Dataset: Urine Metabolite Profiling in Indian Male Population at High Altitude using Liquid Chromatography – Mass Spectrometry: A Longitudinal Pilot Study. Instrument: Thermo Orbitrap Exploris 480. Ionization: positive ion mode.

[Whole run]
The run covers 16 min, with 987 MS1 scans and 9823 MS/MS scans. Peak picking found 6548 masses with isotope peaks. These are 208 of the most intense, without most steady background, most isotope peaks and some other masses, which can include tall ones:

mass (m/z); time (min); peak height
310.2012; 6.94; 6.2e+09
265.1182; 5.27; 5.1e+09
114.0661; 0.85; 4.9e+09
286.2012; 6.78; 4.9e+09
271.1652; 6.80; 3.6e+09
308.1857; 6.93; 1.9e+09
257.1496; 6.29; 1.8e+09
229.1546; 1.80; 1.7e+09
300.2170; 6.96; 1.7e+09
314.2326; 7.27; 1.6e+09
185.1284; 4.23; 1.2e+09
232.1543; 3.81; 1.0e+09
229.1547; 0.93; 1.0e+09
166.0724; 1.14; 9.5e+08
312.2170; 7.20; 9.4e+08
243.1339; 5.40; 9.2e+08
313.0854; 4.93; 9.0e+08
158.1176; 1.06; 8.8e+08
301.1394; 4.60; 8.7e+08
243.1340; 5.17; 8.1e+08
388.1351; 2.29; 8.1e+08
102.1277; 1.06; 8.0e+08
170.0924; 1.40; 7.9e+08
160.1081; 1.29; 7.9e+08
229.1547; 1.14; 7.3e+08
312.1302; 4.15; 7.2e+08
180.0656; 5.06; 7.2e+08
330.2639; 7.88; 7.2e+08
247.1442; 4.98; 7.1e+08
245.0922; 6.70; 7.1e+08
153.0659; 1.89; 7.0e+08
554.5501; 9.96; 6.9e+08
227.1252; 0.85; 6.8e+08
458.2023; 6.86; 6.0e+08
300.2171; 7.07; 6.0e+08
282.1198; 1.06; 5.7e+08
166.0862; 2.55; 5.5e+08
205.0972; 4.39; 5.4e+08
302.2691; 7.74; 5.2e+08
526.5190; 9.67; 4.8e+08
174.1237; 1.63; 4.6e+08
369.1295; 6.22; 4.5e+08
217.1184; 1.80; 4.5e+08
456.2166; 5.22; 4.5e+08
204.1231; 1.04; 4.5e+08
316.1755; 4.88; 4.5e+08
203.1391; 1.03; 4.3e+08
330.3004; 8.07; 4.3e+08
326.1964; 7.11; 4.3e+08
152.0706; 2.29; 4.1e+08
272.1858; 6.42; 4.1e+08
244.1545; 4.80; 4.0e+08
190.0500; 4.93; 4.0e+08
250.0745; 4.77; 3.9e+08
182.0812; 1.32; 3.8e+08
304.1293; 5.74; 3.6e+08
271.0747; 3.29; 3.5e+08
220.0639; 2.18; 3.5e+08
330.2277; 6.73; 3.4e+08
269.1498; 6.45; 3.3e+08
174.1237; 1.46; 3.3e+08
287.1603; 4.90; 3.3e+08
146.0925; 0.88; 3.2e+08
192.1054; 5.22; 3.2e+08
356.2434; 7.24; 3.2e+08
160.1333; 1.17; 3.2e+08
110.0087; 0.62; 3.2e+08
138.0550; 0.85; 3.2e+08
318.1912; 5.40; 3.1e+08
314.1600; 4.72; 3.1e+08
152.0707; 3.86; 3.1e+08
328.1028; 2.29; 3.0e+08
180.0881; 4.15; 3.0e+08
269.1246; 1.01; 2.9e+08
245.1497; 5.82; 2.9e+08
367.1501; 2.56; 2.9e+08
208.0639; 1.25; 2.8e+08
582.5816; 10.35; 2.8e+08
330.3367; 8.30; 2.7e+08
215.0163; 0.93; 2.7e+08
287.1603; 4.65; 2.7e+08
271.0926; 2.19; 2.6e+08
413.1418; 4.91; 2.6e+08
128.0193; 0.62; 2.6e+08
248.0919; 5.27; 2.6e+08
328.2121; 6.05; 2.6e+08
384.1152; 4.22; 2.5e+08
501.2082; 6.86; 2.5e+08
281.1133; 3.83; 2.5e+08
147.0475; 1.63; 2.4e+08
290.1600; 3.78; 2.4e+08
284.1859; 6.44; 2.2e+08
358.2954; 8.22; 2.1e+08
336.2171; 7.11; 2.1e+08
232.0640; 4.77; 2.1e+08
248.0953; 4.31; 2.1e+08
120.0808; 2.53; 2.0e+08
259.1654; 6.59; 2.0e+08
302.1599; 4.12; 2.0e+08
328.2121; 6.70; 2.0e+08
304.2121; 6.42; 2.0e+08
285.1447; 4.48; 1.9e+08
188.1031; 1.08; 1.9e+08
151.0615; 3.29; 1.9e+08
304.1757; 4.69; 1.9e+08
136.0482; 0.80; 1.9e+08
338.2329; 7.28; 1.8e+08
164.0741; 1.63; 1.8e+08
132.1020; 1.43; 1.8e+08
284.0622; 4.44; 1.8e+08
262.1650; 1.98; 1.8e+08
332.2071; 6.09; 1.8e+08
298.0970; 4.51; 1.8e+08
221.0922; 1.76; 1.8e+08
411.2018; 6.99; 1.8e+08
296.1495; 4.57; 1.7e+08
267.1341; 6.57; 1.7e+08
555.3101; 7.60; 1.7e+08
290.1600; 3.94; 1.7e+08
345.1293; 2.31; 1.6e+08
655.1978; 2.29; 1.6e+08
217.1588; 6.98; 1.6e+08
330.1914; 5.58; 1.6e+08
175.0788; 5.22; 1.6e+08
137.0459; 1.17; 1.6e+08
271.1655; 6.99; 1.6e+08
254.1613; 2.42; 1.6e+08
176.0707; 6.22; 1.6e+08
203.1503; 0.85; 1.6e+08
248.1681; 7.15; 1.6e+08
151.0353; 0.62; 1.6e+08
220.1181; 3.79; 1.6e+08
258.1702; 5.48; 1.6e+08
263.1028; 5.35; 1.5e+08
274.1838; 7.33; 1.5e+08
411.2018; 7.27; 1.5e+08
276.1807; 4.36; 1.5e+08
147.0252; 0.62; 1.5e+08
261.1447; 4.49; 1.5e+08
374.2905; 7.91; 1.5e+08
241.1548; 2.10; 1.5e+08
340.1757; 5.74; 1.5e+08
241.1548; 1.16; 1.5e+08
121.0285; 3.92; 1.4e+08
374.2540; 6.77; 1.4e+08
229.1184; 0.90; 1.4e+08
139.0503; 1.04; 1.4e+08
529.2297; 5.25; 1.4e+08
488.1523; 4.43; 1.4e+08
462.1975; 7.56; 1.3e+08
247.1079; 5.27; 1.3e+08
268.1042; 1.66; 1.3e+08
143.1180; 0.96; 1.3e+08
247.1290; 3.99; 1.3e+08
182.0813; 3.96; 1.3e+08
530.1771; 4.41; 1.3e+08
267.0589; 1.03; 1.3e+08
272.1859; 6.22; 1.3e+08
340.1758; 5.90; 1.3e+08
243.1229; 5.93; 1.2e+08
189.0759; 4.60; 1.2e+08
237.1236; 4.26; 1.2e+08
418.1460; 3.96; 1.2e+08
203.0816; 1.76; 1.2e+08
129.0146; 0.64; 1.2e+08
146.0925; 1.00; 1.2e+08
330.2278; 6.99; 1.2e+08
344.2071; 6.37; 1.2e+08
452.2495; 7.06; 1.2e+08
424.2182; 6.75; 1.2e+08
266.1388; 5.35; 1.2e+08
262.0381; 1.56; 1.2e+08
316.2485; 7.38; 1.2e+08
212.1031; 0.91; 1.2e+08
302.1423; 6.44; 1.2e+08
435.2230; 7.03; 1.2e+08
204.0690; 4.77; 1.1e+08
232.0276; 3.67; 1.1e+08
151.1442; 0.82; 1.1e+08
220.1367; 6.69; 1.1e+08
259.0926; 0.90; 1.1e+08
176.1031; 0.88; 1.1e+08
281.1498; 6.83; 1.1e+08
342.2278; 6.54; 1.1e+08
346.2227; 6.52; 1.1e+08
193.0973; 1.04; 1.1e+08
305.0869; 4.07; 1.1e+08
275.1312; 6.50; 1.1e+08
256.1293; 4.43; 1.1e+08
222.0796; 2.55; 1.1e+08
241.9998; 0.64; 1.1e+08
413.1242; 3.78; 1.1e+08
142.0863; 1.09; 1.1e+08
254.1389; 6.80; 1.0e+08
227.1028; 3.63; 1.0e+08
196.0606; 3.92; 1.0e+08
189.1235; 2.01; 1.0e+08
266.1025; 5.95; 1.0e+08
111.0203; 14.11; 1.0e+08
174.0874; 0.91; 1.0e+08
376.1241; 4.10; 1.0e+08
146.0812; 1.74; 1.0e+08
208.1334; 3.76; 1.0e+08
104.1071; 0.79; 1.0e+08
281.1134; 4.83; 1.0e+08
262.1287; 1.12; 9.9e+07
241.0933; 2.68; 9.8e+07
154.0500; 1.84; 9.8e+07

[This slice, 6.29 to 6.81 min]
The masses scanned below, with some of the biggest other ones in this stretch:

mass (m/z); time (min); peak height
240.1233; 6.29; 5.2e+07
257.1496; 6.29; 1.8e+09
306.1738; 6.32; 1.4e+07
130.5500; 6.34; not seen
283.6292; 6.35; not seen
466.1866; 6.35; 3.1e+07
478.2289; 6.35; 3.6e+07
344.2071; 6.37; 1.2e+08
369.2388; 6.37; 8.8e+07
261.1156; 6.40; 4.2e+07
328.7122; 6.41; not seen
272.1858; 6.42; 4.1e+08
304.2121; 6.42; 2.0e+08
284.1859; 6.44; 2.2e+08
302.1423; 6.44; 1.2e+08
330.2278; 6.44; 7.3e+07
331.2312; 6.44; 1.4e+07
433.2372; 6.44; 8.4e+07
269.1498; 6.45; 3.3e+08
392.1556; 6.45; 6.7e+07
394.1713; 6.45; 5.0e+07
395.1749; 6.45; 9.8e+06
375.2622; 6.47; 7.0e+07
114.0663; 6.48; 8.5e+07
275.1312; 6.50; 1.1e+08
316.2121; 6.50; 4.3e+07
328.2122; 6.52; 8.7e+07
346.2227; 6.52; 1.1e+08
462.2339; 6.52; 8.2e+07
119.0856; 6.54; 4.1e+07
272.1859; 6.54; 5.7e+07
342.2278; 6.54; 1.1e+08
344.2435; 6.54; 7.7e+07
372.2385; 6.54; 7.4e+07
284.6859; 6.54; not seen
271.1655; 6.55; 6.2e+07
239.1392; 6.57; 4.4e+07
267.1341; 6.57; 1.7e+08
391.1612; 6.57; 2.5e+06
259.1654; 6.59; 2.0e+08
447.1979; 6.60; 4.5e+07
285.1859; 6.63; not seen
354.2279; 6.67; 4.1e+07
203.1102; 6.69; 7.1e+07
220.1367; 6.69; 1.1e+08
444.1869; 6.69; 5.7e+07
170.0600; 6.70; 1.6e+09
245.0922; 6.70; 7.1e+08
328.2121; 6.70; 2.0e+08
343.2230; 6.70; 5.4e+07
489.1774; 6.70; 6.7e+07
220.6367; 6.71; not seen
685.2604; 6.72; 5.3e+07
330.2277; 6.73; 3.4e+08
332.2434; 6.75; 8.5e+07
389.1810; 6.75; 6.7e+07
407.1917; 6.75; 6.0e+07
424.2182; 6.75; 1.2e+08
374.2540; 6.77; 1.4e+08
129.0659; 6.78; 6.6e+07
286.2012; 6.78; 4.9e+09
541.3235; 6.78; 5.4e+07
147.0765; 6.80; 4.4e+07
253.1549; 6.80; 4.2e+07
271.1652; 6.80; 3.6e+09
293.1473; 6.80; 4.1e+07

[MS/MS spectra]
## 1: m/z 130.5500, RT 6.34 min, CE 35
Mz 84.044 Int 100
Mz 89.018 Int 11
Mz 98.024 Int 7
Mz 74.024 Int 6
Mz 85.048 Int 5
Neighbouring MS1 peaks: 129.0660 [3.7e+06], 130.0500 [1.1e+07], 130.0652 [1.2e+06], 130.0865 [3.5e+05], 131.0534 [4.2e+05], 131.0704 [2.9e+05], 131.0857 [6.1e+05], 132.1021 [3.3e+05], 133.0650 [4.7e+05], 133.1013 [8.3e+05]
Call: Unassigned.

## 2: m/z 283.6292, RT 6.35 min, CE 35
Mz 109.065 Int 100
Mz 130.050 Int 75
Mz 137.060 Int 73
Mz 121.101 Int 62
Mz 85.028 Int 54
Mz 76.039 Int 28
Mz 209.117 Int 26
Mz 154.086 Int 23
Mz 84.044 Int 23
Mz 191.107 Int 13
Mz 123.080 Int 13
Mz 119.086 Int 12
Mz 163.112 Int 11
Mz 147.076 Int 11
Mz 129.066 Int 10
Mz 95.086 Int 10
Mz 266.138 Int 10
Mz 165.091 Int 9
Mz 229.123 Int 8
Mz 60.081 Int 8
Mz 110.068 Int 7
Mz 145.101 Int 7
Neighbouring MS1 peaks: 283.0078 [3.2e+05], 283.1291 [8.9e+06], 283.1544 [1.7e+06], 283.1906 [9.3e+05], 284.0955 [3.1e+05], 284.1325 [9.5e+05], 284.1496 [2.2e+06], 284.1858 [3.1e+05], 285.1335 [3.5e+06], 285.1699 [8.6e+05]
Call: Fragments with one fitting formula: 76.039 C2H6NO2+, 60.081 C3H10N+.

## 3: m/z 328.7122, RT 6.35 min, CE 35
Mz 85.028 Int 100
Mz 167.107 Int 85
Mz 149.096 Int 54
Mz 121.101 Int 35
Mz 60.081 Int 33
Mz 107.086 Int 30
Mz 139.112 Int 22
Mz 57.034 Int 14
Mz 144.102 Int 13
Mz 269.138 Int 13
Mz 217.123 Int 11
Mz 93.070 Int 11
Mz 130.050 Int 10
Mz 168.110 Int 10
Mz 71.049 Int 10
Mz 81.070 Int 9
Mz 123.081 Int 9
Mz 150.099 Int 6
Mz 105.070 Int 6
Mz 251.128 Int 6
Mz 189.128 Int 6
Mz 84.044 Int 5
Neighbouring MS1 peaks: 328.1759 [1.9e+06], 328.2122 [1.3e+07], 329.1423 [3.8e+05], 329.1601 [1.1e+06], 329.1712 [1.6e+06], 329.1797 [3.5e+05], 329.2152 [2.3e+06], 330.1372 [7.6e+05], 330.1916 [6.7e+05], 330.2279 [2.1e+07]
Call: Fragments with one fitting formula: 123.081 C8H11O+, 121.101 C9H13+, 107.086 C8H11+, 105.070 C8H9+, 93.070 C7H9+, 85.028 C4H5O2+, 84.044 C4H6NO+, 81.070 C6H9+, 71.049 C4H7O+, 60.081 C3H10N+, 57.034 C3H5O+. Often a marker: 85.028 (the acylcarnitine marker); isomers are possible.

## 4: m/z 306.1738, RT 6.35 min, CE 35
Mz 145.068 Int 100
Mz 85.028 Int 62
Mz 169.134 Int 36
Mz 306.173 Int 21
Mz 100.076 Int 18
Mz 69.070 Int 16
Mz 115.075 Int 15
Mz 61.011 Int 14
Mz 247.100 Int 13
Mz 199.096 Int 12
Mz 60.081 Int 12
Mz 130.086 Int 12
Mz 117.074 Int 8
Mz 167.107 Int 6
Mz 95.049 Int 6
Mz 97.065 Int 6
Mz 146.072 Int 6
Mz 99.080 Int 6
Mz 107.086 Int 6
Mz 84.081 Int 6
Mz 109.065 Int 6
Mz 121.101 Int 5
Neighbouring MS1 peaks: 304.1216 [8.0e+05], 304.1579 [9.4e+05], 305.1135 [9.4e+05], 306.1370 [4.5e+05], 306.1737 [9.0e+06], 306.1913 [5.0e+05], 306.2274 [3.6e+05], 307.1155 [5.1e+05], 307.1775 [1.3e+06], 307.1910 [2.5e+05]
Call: Likely formula C14H27NO4S ([M+H]+, ion C14H28NO4S+).
Chance of each structure for C14H27NO4S [M+H]+: CSCCCCCC(=O)OC(CC(=O)[O-])C[N+](C)(C)C (in silico), p=0.21; not listed, p=0.79
Peak assignments: 306.173 precursor; 247.100 C11H19O4S+ loss of C3H9N; 199.096 C10H15O4+; 167.107 C10H15O2+; 145.068 C7H13OS+; 130.086 C6H12NO2+; 121.101 C9H13+; 117.074 C6H13S+; 115.075 C6H11O2+; 109.065 C7H9O+; 107.086 C8H11+; 100.076 C5H10NO+; 99.080 C6H11O+; 97.065 C6H9O+; 95.049 C6H7O+; 85.028 C4H5O2+; 84.081 C5H10N+; 69.070 C5H9+; 61.011 C2H5S+; 60.081 C3H10N+

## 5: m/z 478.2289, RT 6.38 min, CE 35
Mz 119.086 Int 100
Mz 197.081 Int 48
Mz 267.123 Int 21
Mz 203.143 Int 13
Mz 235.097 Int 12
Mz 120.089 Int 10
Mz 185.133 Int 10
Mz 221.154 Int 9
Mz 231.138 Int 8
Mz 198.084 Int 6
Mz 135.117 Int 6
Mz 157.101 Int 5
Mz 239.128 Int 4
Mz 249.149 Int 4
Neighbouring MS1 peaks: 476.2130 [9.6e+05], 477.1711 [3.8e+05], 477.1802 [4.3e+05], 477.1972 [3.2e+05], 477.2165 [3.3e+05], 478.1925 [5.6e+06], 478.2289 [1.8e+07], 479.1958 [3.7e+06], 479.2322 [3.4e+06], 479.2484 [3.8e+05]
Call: Tentative composition C21H36NO11+.
Peak assignments: 267.123 C14H19O5+; 249.149 C15H21O3+; 239.128 C13H19O4+; 235.097 C13H15O4+; 231.138 C15H19O2+; 221.154 C14H21O2+; 203.143 C14H19O+; 197.081 C10H13O4+; 185.133 C14H17+; 157.101 C12H13+; 135.117 C10H15+; 119.086 C9H11+

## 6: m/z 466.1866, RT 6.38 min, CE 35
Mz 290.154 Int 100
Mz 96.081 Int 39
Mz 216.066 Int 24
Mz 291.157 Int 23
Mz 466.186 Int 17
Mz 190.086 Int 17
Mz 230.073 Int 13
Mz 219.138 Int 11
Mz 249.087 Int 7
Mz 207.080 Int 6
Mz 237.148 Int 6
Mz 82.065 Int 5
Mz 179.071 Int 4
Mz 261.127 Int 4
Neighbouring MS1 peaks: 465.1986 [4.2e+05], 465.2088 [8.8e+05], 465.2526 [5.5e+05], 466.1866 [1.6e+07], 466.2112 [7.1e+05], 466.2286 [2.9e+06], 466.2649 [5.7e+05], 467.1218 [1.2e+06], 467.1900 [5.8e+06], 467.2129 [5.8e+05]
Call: Neutral losses: C6H8O6 to 290.154. Fragments with one fitting formula: 96.081 C6H10N+.

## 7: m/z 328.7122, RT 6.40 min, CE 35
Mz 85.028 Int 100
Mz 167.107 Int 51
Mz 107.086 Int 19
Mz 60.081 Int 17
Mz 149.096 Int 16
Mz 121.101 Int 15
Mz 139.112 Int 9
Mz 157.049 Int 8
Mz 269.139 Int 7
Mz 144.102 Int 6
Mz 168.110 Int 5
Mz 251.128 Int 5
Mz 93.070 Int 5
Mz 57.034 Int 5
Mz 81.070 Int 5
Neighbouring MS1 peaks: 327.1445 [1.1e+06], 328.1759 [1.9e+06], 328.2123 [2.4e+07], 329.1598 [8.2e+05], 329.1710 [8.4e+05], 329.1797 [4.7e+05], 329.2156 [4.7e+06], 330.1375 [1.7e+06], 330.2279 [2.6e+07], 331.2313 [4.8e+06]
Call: Fragments with one fitting formula: 121.101 C9H13+, 107.086 C8H11+, 93.070 C7H9+, 85.028 C4H5O2+, 60.081 C3H10N+. Often a marker: 85.028 (the acylcarnitine marker); isomers are possible.

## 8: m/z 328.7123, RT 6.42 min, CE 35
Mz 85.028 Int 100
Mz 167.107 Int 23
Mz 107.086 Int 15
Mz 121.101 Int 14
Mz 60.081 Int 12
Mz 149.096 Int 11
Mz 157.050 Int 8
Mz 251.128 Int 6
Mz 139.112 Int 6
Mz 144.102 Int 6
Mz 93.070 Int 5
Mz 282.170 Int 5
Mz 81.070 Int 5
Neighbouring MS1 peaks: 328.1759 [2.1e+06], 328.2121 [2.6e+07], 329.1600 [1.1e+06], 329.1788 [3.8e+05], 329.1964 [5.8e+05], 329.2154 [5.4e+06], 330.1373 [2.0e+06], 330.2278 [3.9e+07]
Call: Fragments with one fitting formula: 121.101 C9H13+, 107.086 C8H11+, 93.070 C7H9+, 85.028 C4H5O2+, 60.081 C3H10N+. Often a marker: 85.028 (the acylcarnitine marker); isomers are possible.

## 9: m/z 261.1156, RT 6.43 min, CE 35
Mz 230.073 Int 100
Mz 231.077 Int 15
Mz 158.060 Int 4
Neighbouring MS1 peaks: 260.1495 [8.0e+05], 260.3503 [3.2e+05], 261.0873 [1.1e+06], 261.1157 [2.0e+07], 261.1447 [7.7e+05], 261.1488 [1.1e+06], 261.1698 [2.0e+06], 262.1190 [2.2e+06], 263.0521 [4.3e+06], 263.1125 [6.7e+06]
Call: [M+H]+ of C15H17ClN2, probably 3-(4-chlorophenyl)-N-methyl-3-pyridin-2-ylpropan-1-amine, CNCCC(c1ccc(Cl)cc1)c1ccccn1.
Chance of each structure for C15H17ClN2 [M+H]+: 3-(4-chlorophenyl)-N-methyl-3-pyridin-2-ylpropan-1-amine, CNCCC(c1ccc(Cl)cc1)c1ccccn1, p=0.73; not listed, p=0.27
Peak assignments: 230.073 C14H13ClN+ loss of CH5N

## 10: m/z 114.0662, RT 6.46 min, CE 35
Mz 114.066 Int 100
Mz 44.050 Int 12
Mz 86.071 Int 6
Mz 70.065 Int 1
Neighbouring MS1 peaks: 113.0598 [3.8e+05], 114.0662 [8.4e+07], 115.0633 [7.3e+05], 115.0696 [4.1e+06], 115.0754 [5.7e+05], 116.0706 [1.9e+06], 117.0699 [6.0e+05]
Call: Likely formula C4H7N3O ([M+H]+, ion C4H8N3O+).
Chance of each structure for C4H7N3O [M+H]+: Creatinine, CN1CC(=O)NC1=N, p=0.35; not listed, p=0.65
Peak assignments: 114.066 precursor; 86.071 C3H8N3+ loss of CO; 44.050 C2H6N+ loss of C2H2N2O

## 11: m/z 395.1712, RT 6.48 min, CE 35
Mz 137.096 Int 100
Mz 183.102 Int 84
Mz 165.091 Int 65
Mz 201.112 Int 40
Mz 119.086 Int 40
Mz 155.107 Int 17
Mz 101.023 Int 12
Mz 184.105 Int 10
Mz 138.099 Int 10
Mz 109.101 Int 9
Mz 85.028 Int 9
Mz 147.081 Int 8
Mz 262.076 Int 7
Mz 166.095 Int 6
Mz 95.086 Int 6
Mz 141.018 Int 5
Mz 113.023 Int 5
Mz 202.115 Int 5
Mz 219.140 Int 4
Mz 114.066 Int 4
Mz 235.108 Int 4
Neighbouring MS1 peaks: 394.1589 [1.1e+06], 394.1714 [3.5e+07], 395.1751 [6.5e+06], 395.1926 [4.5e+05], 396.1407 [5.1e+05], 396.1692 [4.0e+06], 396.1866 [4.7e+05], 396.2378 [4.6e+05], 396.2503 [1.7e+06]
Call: Fragments with one fitting formula: 165.091 C10H13O2+, 155.107 C9H15O2+, 141.018 C6H5O4+, 137.096 C9H13O+, 119.086 C9H11+, 113.023 C5H5O3+, 109.101 C8H13+, 101.023 C4H5O3+, 95.086 C7H11+, 85.028 C4H5O2+. Formula candidates: C21H23N4O4+, score 0.13; C20H27O8+, score 0.13.

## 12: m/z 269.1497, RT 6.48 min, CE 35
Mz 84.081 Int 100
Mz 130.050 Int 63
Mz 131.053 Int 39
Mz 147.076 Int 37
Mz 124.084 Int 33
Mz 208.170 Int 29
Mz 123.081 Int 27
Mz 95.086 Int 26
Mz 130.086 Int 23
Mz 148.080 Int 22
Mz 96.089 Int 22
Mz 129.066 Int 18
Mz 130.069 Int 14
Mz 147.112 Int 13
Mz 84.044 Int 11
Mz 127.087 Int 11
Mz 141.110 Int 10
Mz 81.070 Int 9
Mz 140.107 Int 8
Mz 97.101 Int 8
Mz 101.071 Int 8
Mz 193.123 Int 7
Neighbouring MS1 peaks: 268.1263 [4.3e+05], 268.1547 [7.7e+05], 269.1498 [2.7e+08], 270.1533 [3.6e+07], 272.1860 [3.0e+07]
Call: Likely formula C13H20N2O4 ([M+H]+, ion C13H21N2O4+). Class: Carboxylic acids and derivatives. This scan alone may not settle the call.
Peak assignments: 193.123 C12H17O2+ loss of CH4N2O2; 147.112 C6H15N2O2+; 147.076 C5H11N2O3+; 140.107 C8H14NO+; 130.086 C6H12NO2+; 130.050 C5H8NO3+; 129.066 C5H9N2O2+; 127.087 C6H11N2O+; 123.081 C8H11O+; 101.071 C4H9N2O+; 97.101 C7H13+; 95.086 C7H11+; 84.081 C5H10N+; 84.044 C4H6NO+; 81.070 C6H9+

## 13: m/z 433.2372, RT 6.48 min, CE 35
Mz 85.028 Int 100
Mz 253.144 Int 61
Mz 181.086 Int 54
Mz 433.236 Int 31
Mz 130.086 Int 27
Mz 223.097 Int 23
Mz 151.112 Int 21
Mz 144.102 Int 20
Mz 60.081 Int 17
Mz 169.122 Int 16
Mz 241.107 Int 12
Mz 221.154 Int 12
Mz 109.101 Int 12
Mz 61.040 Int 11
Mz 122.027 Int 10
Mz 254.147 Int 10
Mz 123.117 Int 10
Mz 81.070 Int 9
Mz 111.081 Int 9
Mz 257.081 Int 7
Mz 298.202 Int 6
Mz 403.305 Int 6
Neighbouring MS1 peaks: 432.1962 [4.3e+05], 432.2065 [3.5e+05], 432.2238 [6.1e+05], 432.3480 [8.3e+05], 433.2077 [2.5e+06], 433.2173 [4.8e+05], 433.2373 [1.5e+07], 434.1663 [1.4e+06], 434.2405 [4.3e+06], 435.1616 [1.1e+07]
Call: Likely formula C20H36N2O6S ([M+H]+, ion C20H37N2O6S+).
Chance of each structure for C20H36N2O6S [M+H]+: CCCCCC=CC(CC(=O)OC(CC(=O)[O-])C[N+](C)(C)C)SCC(N)C(=O)O (in silico), p=0.14; CCCCCC=CC(CC(=O)OC(CCC(=O)[O-])[N+](C)(C)C)SCC(N)C(=O)O (in silico), p=0.03; not listed, p=0.83
Peak assignments: 433.236 precursor; 298.202 C16H28NO4+; 257.081 C7H17N2O6S+; 253.144 C14H21O4+; 241.107 C12H17O5+; 223.097 C12H15O4+; 221.154 C14H21O2+; 181.086 C10H13O3+; 169.122 C10H17O2+; 151.112 C10H15O+; 144.102 C7H14NO2+; 130.086 C6H12NO2+; 123.117 C9H15+; 122.027 C3H8NO2S+; 111.081 C7H11O+; 109.101 C8H13+; 85.028 C4H5O2+; 81.070 C6H9+; 60.081 C3H10N+

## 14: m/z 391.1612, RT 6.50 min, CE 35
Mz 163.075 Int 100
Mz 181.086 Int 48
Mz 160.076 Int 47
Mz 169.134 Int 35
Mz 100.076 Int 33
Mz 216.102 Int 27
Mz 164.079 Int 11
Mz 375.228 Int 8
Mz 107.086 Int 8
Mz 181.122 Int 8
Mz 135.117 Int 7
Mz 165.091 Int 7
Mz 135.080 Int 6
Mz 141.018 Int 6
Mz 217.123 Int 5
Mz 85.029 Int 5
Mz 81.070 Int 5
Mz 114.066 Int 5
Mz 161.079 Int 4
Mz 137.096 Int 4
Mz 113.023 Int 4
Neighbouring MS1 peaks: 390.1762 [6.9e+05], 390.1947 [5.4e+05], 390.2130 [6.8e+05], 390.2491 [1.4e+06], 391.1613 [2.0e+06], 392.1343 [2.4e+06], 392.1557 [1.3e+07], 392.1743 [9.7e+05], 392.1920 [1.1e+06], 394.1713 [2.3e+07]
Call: Formula candidates: C18H23N4O6+, score 0.50. The first would be C18H22N4O6 as [M+H]+. Under C18H23N4O6+: peaks explained: 217.123 C14H17O2+, 216.102 C13H14NO2+, 181.122 C11H17O2+, 181.086 C10H13O3+, 169.134 C9H17N2O+, 165.091 C10H13O2+, 163.075 C10H11O2+, 160.076 C10H10NO+, 141.018 C6H5O4+, 137.096 C9H13O+, 135.117 C10H15+, 135.080 C9H11O+, 114.066 C4H8N3O+, 113.023 C5H5O3+, 107.086 C8H11+, 100.076 C5H10NO+, 85.029 C4H5O2+, 81.070 C6H9+.

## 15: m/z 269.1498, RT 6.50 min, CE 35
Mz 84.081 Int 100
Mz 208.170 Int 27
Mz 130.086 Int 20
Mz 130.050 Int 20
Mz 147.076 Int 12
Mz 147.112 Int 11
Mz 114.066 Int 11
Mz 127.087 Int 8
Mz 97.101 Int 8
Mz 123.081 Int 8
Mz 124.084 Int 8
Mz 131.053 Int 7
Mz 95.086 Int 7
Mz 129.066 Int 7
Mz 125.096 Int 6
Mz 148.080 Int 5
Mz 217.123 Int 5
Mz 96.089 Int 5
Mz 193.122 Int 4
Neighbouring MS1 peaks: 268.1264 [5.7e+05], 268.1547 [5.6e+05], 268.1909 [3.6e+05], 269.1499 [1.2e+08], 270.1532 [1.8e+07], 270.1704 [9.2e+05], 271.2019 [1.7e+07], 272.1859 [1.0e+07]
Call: Likely formula C13H20N2O4 ([M+H]+, ion C13H21N2O4+). Class: Carboxylic acids and derivatives. This scan alone may not settle the call.
Peak assignments: 193.122 C12H17O2+ loss of CH4N2O2; 147.112 C6H15N2O2+; 147.076 C5H11N2O3+; 130.086 C6H12NO2+; 130.050 C5H8NO3+; 129.066 C5H9N2O2+; 127.087 C6H11N2O+; 125.096 C8H13O+; 123.081 C8H11O+; 97.101 C7H13+; 95.086 C7H11+; 84.081 C5H10N+

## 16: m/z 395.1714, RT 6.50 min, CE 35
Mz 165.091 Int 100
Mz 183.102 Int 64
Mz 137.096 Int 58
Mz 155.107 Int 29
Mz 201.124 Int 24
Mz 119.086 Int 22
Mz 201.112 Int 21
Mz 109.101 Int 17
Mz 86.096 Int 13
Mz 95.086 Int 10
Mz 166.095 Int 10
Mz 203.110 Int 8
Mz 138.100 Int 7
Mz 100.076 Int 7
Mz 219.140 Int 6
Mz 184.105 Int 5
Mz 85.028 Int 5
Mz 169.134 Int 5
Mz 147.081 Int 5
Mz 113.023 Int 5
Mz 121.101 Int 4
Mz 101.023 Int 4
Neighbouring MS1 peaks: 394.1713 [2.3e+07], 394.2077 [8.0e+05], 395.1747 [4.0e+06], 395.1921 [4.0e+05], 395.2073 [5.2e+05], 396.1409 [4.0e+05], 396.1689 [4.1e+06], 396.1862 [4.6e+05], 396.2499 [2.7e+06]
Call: Formula candidates: C21H23N4O4+, score 0.52. The first would be C21H22N4O4 as [M+H]+. Under C21H23N4O4+: fragments: 201.124 C9H17N2O3+, 201.112 C10H17O4+, 183.102 C10H15O3+, 169.134 C9H17N2O+, 165.091 C10H13O2+, 155.107 C9H15O2+, 147.081 C10H11O+, 137.096 C9H13O+, 121.101 C9H13+, 119.086 C9H11+, 113.023 C5H5O3+, 109.101 C8H13+, 101.023 C4H5O3+, 100.076 C5H10NO+, 95.086 C7H11+, 86.096 C5H12N+, 85.028 C4H5O2+.

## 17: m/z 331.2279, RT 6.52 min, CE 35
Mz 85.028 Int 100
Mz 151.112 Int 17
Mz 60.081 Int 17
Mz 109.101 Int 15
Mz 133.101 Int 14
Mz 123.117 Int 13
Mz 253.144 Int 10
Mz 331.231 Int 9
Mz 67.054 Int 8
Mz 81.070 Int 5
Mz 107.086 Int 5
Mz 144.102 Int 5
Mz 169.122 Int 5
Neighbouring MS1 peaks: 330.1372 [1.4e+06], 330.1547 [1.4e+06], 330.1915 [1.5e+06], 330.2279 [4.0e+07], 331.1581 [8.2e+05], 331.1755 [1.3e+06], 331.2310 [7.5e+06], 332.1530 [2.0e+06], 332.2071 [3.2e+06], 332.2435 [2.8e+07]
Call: Fragments with one fitting formula: 151.112 C10H15O+, 133.101 C10H13+, 123.117 C9H15+, 109.101 C8H13+, 107.086 C8H11+, 85.028 C4H5O2+, 81.070 C6H9+, 67.054 C5H7+, 60.081 C3H10N+. Often a marker: 85.028 (the acylcarnitine marker); isomers are possible.

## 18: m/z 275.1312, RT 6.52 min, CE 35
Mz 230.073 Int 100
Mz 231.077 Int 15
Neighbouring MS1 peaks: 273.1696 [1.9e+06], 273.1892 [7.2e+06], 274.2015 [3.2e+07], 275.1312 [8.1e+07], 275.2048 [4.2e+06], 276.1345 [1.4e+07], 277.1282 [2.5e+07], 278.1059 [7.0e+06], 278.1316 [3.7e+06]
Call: [M+H]+ of C16H19ClN2, probably chlorpheniramine, CN(C)CCC(c1ccc(Cl)cc1)c1ccccn1.
Chance of each structure for C16H19ClN2 [M+H]+: chlorpheniramine, CN(C)CCC(c1ccc(Cl)cc1)c1ccccn1, p=0.83; not listed, p=0.17
Peak assignments: 230.073 C14H13ClN+ loss of C2H7N

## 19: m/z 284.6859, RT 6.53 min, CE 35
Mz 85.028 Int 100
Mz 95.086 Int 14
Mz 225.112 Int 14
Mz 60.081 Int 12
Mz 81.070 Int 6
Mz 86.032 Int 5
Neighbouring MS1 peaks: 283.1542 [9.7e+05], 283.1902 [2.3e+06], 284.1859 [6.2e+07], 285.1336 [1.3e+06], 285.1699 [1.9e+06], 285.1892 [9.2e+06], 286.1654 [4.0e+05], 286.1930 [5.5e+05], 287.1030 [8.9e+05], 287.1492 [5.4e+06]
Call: Fragments with one fitting formula: 81.070 C6H9+, 60.081 C3H10N+.

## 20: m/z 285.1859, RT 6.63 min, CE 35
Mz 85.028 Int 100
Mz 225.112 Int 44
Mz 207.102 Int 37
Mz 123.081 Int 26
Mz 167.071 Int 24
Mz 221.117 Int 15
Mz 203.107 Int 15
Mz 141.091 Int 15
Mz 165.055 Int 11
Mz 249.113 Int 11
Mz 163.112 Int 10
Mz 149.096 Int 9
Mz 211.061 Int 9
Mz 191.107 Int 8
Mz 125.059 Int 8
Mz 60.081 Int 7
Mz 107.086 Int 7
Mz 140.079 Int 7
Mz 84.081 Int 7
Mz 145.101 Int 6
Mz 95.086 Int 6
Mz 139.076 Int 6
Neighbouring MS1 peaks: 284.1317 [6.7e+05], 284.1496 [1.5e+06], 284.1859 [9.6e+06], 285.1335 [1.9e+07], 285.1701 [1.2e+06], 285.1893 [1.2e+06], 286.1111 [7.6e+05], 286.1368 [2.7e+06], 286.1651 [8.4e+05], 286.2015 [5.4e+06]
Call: Fragments with one fitting formula: 163.112 C11H15O+, 149.096 C10H13O+, 145.101 C11H13+, 141.091 C8H13O2+, 139.076 C8H11O2+, 125.059 C7H9O2+, 123.081 C8H11O+, 107.086 C8H11+, 95.086 C7H11+, 85.028 C4H5O2+, 84.081 C5H10N+, 60.081 C3H10N+. Often a marker: 85.028 (the acylcarnitine marker); isomers are possible.

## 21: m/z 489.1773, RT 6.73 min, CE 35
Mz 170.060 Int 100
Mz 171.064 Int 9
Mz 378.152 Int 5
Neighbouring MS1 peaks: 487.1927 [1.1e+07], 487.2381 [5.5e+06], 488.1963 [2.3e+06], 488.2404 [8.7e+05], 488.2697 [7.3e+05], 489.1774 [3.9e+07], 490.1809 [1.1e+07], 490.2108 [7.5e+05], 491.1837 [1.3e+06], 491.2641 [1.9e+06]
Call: Tentative composition C26H25N4O6+. Class: Carboxylic acids and derivatives.
Peak assignments: 170.060 C11H8NO+

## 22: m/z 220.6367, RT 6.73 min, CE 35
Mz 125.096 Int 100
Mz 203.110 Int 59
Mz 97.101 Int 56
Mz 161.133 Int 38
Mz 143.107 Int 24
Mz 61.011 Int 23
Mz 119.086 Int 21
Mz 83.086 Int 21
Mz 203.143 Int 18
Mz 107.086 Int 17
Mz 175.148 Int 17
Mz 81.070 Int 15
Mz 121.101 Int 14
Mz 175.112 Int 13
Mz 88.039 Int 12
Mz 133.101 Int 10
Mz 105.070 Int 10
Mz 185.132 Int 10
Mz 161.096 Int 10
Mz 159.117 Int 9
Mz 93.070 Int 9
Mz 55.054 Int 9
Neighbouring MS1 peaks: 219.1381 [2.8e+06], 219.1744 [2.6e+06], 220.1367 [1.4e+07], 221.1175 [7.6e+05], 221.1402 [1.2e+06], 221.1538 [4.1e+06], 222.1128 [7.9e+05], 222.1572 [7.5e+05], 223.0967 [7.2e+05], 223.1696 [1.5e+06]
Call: No annotation.

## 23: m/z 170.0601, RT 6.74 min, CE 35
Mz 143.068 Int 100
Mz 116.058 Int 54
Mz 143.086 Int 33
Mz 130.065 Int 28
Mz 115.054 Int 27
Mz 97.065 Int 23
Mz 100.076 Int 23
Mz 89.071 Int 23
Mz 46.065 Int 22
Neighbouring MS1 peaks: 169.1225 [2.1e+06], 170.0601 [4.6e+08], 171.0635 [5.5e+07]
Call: The ion is C11H8NO+. This scan alone may not settle the call. Much of the strong signal is not assigned to this ion.

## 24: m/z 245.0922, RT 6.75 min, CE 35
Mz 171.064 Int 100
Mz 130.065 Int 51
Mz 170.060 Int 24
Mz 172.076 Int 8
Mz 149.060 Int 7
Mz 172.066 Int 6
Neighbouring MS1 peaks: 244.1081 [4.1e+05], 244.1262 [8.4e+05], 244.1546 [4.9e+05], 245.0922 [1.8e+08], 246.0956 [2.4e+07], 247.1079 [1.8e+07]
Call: The ion is C13H13N2O3+. This scan alone may not settle the call. Much of the strong signal is not assigned to this ion.

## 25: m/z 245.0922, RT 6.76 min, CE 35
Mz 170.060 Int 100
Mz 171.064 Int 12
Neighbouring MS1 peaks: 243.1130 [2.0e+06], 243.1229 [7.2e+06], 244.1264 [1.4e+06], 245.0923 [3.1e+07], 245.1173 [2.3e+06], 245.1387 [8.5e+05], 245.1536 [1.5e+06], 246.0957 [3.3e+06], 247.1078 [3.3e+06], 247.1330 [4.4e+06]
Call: Tentative composition C13H13N2O3+.
Chance of each structure for C13H12N2O3 [M+H]+: Indolyl-3-acryloylglycine, O=C(O)CNC(=O)C=Cc1c[nH]c2ccccc12, p=0.11; not listed, p=0.89
Peak assignments: 170.060 C11H8NO+ loss of C2H5NO2

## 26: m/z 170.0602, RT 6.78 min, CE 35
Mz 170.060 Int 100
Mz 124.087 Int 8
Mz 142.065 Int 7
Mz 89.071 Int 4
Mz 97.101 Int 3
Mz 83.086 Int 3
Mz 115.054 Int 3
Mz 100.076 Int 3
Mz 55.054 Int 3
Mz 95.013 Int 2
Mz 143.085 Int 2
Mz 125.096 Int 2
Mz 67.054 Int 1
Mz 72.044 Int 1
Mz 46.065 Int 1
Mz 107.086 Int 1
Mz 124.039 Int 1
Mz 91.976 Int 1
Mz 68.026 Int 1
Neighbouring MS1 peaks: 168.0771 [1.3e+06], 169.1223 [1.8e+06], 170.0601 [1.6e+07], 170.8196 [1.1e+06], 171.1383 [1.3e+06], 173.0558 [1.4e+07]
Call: The ion is C11H8NO+. This scan alone may not settle the call.

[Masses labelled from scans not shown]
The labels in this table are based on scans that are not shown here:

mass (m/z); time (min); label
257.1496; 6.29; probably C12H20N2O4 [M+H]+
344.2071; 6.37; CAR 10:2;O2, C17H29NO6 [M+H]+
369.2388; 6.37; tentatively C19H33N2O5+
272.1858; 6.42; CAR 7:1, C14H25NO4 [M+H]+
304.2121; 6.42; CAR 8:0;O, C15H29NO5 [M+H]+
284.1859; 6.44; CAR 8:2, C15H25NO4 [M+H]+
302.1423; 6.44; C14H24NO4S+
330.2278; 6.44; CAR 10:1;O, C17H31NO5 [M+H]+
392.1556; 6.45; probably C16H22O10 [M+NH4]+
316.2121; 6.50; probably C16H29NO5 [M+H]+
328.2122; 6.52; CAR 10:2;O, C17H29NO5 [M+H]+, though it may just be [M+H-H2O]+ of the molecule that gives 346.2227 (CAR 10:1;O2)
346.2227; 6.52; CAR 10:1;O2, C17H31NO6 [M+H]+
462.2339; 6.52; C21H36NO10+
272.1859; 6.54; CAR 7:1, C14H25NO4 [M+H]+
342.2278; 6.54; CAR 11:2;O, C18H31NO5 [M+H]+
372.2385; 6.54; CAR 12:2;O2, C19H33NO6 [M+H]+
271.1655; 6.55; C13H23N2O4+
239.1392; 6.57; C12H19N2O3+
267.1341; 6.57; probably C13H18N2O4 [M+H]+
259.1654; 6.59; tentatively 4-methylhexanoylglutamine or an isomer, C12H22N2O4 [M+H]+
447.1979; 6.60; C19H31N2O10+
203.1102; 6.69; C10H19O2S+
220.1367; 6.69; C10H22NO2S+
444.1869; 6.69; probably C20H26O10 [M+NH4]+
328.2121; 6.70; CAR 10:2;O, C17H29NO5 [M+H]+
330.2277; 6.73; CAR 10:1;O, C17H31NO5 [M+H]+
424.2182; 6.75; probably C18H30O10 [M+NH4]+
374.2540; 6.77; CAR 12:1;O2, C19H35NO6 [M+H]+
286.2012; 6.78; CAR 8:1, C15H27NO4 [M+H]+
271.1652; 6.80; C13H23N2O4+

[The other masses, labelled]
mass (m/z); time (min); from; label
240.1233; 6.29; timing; probably [M+H-NH3]+ of the molecule that gives 257.1496 (C12H20N2O4)
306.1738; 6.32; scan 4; probably C14H27NO4S [M+H]+
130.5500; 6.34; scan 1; not assigned
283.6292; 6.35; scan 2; not assigned
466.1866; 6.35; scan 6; not assigned
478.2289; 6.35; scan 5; tentatively C21H36NO11+
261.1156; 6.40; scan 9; likely 3-(4-chlorophenyl)-N-methyl-3-pyridin-2-ylpropan-1-amine, C15H17ClN2 [M+H]+
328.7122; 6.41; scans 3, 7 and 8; not assigned
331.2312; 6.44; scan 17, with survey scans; probably an isotope peak of 330.2278
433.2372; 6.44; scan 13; probably C20H36N2O6S [M+H]+
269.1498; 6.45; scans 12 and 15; probably C13H20N2O4 [M+H]+
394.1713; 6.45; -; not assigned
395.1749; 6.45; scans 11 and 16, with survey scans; probably an isotope peak of 394.1713
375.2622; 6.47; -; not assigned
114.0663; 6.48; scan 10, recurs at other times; probably C4H7N3O [M+H]+ (perhaps background, or a peak's tail)
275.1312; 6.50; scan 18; likely chlorpheniramine, C16H19ClN2 [M+H]+
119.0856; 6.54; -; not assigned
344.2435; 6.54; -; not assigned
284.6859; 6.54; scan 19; not assigned
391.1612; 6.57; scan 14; not assigned
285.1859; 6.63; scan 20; not assigned
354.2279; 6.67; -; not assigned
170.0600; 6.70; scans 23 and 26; probably C11H8NO+ (the spectrum may be mixed)
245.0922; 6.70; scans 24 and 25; probably C13H13N2O3+ (the spectrum may be mixed)
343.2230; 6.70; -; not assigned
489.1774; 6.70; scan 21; tentatively C26H25N4O6+
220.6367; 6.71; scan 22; not assigned
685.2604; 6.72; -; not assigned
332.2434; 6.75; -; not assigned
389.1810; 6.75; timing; probably [M+H-H2O]+ of the molecule that gives 424.2182 (C18H30O10)
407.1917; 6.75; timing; probably [M+H]+ of the molecule that gives 424.2182 (C18H30O10)
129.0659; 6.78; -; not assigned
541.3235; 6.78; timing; probably [2M+H]+ of the molecule that gives 271.1652 (C13H22N2O4)
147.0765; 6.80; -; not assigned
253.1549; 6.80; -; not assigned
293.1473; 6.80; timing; probably [M+Na]+ of the molecule that gives 271.1652 (C13H22N2O4)

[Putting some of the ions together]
- At 6.29 min, 2 masses probably come from one molecule, C12H20N2O4: 257.1496 [M+H]+ and 240.1233 [M+H-NH3]+.
- At 6.75 min, 3 masses probably come from one molecule, C18H30O10: 424.2182 [M+NH4]+, 407.1917 [M+H]+ and 389.1810 [M+H-H2O]+.
- At 6.80 min, 3 masses probably come from one molecule, C13H22N2O4: 271.1652 [M+H]+, 293.1473 [M+Na]+ and 541.3235 [2M+H]+.